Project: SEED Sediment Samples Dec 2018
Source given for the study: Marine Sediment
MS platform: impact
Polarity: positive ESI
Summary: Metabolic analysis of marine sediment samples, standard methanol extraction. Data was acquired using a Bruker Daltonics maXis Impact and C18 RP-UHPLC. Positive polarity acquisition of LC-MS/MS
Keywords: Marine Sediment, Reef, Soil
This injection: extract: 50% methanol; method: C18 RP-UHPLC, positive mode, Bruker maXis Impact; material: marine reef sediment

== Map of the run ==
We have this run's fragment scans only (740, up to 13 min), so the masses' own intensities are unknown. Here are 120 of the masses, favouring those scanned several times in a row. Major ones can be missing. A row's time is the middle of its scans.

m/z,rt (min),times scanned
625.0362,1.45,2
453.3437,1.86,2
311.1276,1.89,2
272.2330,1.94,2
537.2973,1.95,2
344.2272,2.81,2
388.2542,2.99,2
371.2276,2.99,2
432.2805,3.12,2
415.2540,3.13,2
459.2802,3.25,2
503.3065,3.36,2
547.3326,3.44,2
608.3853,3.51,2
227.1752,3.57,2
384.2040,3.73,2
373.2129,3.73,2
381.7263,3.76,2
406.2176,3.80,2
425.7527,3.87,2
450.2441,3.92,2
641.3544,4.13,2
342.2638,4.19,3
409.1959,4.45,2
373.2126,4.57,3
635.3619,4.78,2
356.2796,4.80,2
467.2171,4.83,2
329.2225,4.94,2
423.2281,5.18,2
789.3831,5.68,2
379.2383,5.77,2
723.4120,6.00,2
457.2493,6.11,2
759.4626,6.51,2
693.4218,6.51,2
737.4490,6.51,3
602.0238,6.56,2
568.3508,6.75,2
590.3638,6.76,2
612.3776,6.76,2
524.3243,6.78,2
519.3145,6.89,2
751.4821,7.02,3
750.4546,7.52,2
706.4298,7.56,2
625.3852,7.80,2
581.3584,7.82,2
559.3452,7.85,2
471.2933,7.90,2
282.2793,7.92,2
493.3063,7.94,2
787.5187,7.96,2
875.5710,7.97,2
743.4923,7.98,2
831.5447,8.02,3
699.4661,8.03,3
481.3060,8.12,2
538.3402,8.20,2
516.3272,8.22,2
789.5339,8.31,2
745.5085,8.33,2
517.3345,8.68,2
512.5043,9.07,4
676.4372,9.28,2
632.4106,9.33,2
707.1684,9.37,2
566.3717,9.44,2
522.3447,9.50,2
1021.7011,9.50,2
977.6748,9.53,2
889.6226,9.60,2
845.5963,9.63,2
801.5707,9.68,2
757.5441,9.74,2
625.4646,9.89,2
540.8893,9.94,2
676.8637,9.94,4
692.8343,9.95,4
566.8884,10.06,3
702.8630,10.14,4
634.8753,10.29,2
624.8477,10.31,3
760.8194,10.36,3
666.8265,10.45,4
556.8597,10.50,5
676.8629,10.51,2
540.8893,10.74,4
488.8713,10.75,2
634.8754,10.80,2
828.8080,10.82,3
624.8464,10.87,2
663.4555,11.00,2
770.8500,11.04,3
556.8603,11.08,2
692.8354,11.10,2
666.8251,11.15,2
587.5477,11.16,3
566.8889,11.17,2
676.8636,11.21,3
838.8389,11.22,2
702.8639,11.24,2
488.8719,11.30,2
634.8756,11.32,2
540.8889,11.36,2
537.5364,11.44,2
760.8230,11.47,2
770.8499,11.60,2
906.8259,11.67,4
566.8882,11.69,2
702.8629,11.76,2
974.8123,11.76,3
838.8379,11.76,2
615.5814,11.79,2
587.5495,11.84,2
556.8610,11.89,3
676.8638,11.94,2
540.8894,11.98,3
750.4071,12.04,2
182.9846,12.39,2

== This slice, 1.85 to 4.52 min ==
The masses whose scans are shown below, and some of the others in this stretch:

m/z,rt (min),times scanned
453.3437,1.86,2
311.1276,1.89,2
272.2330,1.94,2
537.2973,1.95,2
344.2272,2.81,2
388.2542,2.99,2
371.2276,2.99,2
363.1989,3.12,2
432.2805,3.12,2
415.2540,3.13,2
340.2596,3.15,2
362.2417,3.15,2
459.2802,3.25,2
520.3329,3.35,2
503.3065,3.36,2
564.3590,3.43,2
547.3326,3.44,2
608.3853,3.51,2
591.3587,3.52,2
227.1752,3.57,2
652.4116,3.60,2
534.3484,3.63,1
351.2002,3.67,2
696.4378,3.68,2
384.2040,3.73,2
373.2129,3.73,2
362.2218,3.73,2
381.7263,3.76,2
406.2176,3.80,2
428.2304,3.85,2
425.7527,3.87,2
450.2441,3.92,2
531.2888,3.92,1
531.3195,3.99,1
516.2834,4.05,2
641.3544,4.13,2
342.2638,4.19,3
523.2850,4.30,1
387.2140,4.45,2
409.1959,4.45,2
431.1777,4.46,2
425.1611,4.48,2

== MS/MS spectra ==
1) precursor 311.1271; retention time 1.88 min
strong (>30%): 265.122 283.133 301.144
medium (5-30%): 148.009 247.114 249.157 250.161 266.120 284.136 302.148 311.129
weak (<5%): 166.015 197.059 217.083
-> Ion formula probably C19H19O4+.
Assigned peaks: 197.059: C13H9O2+ loss of C6H10O2; 265.122: C18H17O2+ loss of CH2O2; 283.133: C18H19O3+ loss of CO; 311.129: C19H19O4+ precursor

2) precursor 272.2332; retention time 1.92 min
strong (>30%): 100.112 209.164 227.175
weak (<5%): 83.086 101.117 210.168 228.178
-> Losses from the precursor: C2H7N to 227.175. By mass alone: 100.112 C6H14N+.

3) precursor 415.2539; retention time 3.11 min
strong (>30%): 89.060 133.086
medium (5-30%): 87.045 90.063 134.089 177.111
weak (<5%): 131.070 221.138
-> [M+H]+, C18H38O10, OCCOCCOCCOCCOCCOCCOCCOCCOCCO, Nonaethylene glycol [level 2]. Class: Organic oxygen compounds / Organooxygen compounds.
Assigned peaks: 87.045: C4H7O2+; 89.060: C4H9O2+; 131.070: C6H11O3+; 133.086: C6H13O3+; 177.111: C8H17O4+; 221.138: C10H21O5+ loss of C8H18O5

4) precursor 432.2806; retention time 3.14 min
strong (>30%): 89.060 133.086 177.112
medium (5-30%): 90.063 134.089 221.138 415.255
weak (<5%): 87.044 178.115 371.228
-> Elutes with scan 3, and together they fit one molecule, C18H38O10, as [M+H]+ there and [M+NH4]+ here. Likely Nonaethylene glycol, OCCOCCOCCOCCOCCOCCOCCOCCOCCO (C18H38O10, [M+NH4]+). Class: Organooxygen compounds.
Possible structures for C18H38O10 [M+NH4]+ (probability): 0.88 Nonaethylene glycol, OCCOCCOCCOCCOCCOCCOCCOCCOCCO; 0.12 none of these
Assigned peaks: 89.060: C4H9O2+; 133.086: C6H13O3+; 177.112: C8H17O4+; 221.138: C10H21O5+; 415.255: C18H39O10+ loss of NH3

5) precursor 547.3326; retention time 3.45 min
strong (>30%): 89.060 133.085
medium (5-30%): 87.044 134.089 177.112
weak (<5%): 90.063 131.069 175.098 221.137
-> Likely dodecaethylene glycol, OCCOCCOCCOCCOCCOCCOCCOCCOCCOCCOCCOCCO (C24H50O13, [M+H]+). Class: Organooxygen compounds.
Possible structures for C24H50O13 [M+H]+ (probability): 0.83 dodecaethylene glycol, OCCOCCOCCOCCOCCOCCOCCOCCOCCOCCOCCOCCO; 0.17 none of these
Assigned peaks: 87.044: C4H7O2+; 89.060: C4H9O2+; 131.069: C6H11O3+; 133.085: C6H13O3+; 177.112: C8H17O4+

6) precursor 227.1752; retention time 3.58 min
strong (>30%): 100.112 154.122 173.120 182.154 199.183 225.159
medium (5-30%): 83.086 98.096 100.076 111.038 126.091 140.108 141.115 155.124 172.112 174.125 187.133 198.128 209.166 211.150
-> Tentatively 1,8-diazacyclotetradecane-2,7-dione, O=C1CCCCC(=O)NCCCCCCN1 (C12H22N2O2, [M+H]+).
Possible structures for C12H22N2O2 [M+H]+ (probability): 0.55 1,8-diazacyclotetradecane-2,7-dione, O=C1CCCCC(=O)NCCCCCCN1; 0.45 none of these
Assigned peaks: 83.086: C6H11+ loss of C6H12N2O2; 98.096: C6H12N+ loss of C6H11NO2; 100.076: C5H10NO+ loss of C7H13NO; 100.112: C6H14N+ loss of C6H9NO2; 126.091: C7H12NO+ loss of C5H11NO; 154.122: C9H16NO+ loss of C3H7NO; 173.120: C12H15N+•; 182.154: C11H20NO+ loss of CH3NO

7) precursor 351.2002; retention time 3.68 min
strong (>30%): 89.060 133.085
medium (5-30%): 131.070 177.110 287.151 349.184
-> By mass alone: 131.070 C6H11O3+, 89.060 C4H9O2+.

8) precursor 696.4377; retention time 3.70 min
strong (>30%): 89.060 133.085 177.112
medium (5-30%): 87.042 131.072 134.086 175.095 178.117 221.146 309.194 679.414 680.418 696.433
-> Likely HO-PEG15-OH, OCCOCCOCCOCCOCCOCCOCCOCCOCCOCCOCCOCCOCCOCCOCCO (C30H62O16, [M+NH4]+). Class: Organooxygen compounds.
Possible structures for C30H62O16 [M+NH4]+ (probability): 0.75 HO-PEG15-OH, OCCOCCOCCOCCOCCOCCOCCOCCOCCOCCOCCOCCOCCOCCOCCO; 0.25 none of these
Assigned peaks: 89.060: C4H9O2+; 133.085: C6H13O3+; 177.112: C8H17O4+; 696.433: C30H66NO16+ precursor

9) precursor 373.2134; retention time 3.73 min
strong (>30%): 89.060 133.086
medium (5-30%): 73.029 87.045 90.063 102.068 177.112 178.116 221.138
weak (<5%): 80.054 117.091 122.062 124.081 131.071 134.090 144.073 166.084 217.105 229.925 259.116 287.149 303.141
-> Reads as magnesium adduct ion (MgC17H35NO4S+).

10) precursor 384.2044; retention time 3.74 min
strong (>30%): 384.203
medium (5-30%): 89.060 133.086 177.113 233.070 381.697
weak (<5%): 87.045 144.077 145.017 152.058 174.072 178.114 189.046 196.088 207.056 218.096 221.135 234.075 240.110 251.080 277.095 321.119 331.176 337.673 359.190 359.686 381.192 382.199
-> By mass alone: 144.077 C5H10N3O2+, 133.086 C6H13O3+, 89.060 C4H9O2+.

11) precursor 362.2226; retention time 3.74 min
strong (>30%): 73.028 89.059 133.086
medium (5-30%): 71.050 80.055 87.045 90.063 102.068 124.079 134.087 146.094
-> By mass alone: 133.086 C6H13O3+, 89.059 C4H9O2+, 73.028 C3H5O2+.

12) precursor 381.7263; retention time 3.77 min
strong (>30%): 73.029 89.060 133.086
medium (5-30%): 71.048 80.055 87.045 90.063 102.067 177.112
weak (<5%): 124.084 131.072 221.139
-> By mass alone: 133.086 C6H13O3+, 89.060 C4H9O2+, 87.045 C4H7O2+, 73.029 C3H5O2+.

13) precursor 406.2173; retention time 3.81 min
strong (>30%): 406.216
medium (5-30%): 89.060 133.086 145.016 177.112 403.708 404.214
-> By mass alone: 133.086 C6H13O3+, 89.060 C4H9O2+.

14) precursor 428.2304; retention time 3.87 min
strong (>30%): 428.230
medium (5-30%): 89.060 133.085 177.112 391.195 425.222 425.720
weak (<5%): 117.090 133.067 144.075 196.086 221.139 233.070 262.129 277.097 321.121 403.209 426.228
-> By mass alone: 133.085 C6H13O3+, 89.060 C4H9O2+.

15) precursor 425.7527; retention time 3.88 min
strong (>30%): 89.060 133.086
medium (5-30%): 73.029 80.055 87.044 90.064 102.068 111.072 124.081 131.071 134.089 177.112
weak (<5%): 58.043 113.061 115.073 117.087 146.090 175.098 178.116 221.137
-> By mass alone: 133.086 C6H13O3+, 89.060 C4H9O2+, 87.044 C4H7O2+.

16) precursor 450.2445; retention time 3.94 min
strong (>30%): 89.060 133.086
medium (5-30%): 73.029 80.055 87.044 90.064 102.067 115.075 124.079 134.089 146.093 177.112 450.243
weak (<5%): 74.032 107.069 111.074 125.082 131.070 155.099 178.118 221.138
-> By mass alone: 133.086 C6H13O3+, 115.075 C6H11O2+, 89.060 C4H9O2+, 87.044 C4H7O2+, 73.029 C3H5O2+.

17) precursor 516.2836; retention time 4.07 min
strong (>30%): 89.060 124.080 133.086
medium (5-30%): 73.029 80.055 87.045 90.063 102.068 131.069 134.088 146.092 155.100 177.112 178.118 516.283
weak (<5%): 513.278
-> [M+NH4]+ of C22H42O10S; a weak lead is CCCCCCCCCCCCOCCOCCOCCOC(=O)CC(C(=O)O)S(=O)(=O)O or something close to it. This scan alone may not settle the call.
Assigned peaks: 73.029: C3H5O2+; 87.045: C4H7O2+; 89.060: C4H9O2+; 131.069: C6H11O3+; 133.086: C6H13O3+; 177.112: C8H17O4+; 516.283: C22H46NO10S+ precursor

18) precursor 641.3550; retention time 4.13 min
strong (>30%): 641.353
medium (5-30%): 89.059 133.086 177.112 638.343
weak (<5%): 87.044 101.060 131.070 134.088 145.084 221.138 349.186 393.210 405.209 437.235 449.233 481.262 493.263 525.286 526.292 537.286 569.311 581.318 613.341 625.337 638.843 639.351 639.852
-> By mass alone: 133.086 C6H13O3+, 131.070 C6H11O3+, 89.059 C4H9O2+, 87.044 C4H7O2+.

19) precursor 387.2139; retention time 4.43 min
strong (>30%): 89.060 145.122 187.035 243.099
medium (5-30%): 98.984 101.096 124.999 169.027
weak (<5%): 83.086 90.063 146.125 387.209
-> Likely bis[2-(2-butoxyethoxy)ethyl] hydrogen phosphate, CCCCOCCOCCOP(=O)(O)OCCOCCOCCCC (C16H35O8P, [M+H]+). Class: Organic phosphoric acids and derivatives.
Possible structures for C16H35O8P [M+H]+ (probability): 0.70 bis[2-(2-butoxyethoxy)ethyl] hydrogen phosphate, CCCCOCCOCCOP(=O)(O)OCCOCCOCCCC; 0.30 none of these
Assigned peaks: 89.060: C4H9O2+; 98.984: H4O4P+; 101.096: C6H13O+; 124.999: C2H6O4P+; 145.122: C8H17O2+; 169.027: C4H10O5P+; 187.035: C4H12O6P+; 243.099: C8H20O6P+ loss of C8H16O2

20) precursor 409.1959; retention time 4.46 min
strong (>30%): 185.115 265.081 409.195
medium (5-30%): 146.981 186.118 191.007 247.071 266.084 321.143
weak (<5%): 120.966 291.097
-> Appears at about the same time as scan 19, and together they fit one molecule, C16H35O8P, as [M+H]+ there and [M+Na]+ here. Tentatively bis[2-(2-butoxyethoxy)ethyl] hydrogen phosphate, CCCCOCCOCCOP(=O)(O)OCCOCCOCCCC (C16H35O8P, [M+Na]+). Class: Organic phosphoric acids and derivatives.
Possible structures for C16H35O8P [M+Na]+ (probability): 0.69 bis[2-(2-butoxyethoxy)ethyl] hydrogen phosphate, CCCCOCCOCCOP(=O)(O)OCCOCCOCCCC; 0.31 none of these
Assigned peaks: 146.981: C2H5NaO4P+; 185.115: C8H18NaO3+; 191.007: C4H9NaO5P+; 247.071: C8H17NaO5P+ loss of C8H18O3; 265.081: C8H19NaO6P+ loss of C8H16O2; 291.097: C10H21NaO6P+ loss of C6H14O2; 321.143: C12H27NaO6P+ loss of C4H8O2; 409.195: C16H35NaO8P+ precursor

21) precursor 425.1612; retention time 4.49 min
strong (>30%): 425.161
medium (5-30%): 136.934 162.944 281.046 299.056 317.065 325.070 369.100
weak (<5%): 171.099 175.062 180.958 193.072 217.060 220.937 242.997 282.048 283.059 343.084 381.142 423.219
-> Likely metal adduct ion.

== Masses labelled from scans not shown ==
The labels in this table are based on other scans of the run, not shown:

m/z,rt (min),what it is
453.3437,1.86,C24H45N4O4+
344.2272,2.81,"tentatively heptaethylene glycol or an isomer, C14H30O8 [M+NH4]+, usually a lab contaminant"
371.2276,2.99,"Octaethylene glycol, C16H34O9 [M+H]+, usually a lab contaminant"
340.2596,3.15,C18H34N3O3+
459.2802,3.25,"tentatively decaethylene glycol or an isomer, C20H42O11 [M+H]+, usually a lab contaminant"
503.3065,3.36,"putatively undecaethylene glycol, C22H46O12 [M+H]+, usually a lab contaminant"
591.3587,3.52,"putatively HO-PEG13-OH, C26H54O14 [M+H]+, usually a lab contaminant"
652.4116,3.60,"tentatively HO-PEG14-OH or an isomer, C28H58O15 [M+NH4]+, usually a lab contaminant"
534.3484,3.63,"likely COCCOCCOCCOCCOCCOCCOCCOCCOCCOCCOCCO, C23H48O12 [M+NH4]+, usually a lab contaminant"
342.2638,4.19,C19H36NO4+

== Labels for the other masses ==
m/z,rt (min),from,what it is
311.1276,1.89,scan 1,tentatively C19H19O4+
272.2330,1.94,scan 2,unknown
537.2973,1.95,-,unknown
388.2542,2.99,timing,"probably [M+NH4]+ of the molecule that gives 371.2276 (Octaethylene glycol), usually a lab contaminant"
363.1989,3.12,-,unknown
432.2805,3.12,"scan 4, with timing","probably [M+NH4]+ of the molecule that gives 415.2540 (putatively Nonaethylene glycol), usually a lab contaminant"
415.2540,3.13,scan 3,"putatively Nonaethylene glycol, C18H38O10 [M+H]+, usually a lab contaminant"
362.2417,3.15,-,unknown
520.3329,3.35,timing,"probably [M+NH4]+ of the molecule that gives 503.3065 (putatively undecaethylene glycol), usually a lab contaminant"
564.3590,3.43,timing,"probably [M+NH4]+ of the molecule that gives 547.3326 (likely dodecaethylene glycol), usually a lab contaminant"
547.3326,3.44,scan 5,"likely dodecaethylene glycol, C24H50O13 [M+H]+, usually a lab contaminant"
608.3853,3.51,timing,"probably [M+NH4]+ of the molecule that gives 591.3587 (putatively HO-PEG13-OH), usually a lab contaminant"
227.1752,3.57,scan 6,"tentatively 1,8-diazacyclotetradecane-2,7-dione, C12H22N2O2 [M+H]+, usually a lab contaminant"
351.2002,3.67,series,"likely an ethoxylated polymer, in a series with steps of C2H4O"
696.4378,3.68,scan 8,"likely HO-PEG15-OH, C30H62O16 [M+NH4]+, usually a lab contaminant"
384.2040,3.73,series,"likely an ethoxylated polymer, in a series with steps of C2H4O"
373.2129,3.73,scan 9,"probably a magnesium adduct ion, in a PEG-type series, so probably a contaminant"
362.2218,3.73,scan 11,unknown
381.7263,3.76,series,"likely an ethoxylated polymer, in a series with steps of C2H4O"
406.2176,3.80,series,"likely an ethoxylated polymer, in a series with steps of C2H4O"
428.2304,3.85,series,"likely an ethoxylated polymer, in a series with steps of C2H4O"
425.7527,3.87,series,"likely an ethoxylated polymer, in a series with steps of C2H4O"
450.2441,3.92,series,"likely an ethoxylated polymer, in a series with steps of C2H4O"
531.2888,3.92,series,"likely an ethoxylated polymer, in a series with steps of C2H4O"
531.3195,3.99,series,"likely an ethoxylated polymer, in a series with steps of C2H4O"
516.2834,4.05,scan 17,"tentatively CCCCCCCCCCCCOCCOCCOCCOC(=O)CC(C(=O)O)S(=O)(=O)O or an isomer, C22H42O10S [M+NH4]+, usually a lab contaminant"
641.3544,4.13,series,"likely an ethoxylated polymer, in a series with steps of C2H4O"
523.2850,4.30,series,"likely an ethoxylated polymer, in a series with steps of C2H4O"
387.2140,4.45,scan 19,"likely bis[2-(2-butoxyethoxy)ethyl] hydrogen phosphate, C16H35O8P [M+H]+, usually a lab contaminant"
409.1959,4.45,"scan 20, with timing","probably [M+Na]+ of the molecule that gives 387.2140 (C16H35O8P), usually a lab contaminant"
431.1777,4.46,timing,"probably [M+2Na-H]+ of the molecule that gives 387.2140 (C16H35O8P), usually a lab contaminant"
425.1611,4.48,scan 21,probably a metal adduct ion

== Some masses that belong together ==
- At 2.99 min, 2 masses probably come from one molecule, Octaethylene glycol (C16H34O9), usually a lab contaminant: 371.2276 [M+H]+ and 388.2542 [M+NH4]+.
- At 3.13 min, 2 masses probably come from one molecule, putatively Nonaethylene glycol (C18H38O10), usually a lab contaminant: 415.2540 [M+H]+ and 432.2805 [M+NH4]+.
- At 3.36 min, 2 masses probably come from one molecule, putatively undecaethylene glycol (C22H46O12), usually a lab contaminant: 503.3065 [M+H]+ and 520.3329 [M+NH4]+.
- At 3.44 min, 2 masses probably come from one molecule, likely dodecaethylene glycol (C24H50O13), usually a lab contaminant: 547.3326 [M+H]+ and 564.3590 [M+NH4]+.
- At 3.52 min, 2 masses probably come from one molecule, putatively HO-PEG13-OH (C26H54O14), usually a lab contaminant: 591.3587 [M+H]+ and 608.3853 [M+NH4]+.
- At 4.45 min, 3 masses probably come from one molecule, likely bis[2-(2-butoxyethoxy)ethyl] hydrogen phosphate (C16H35O8P), usually a lab contaminant: 387.2140 [M+H]+, 409.1959 [M+Na]+ and 431.1777 [M+2Na-H]+.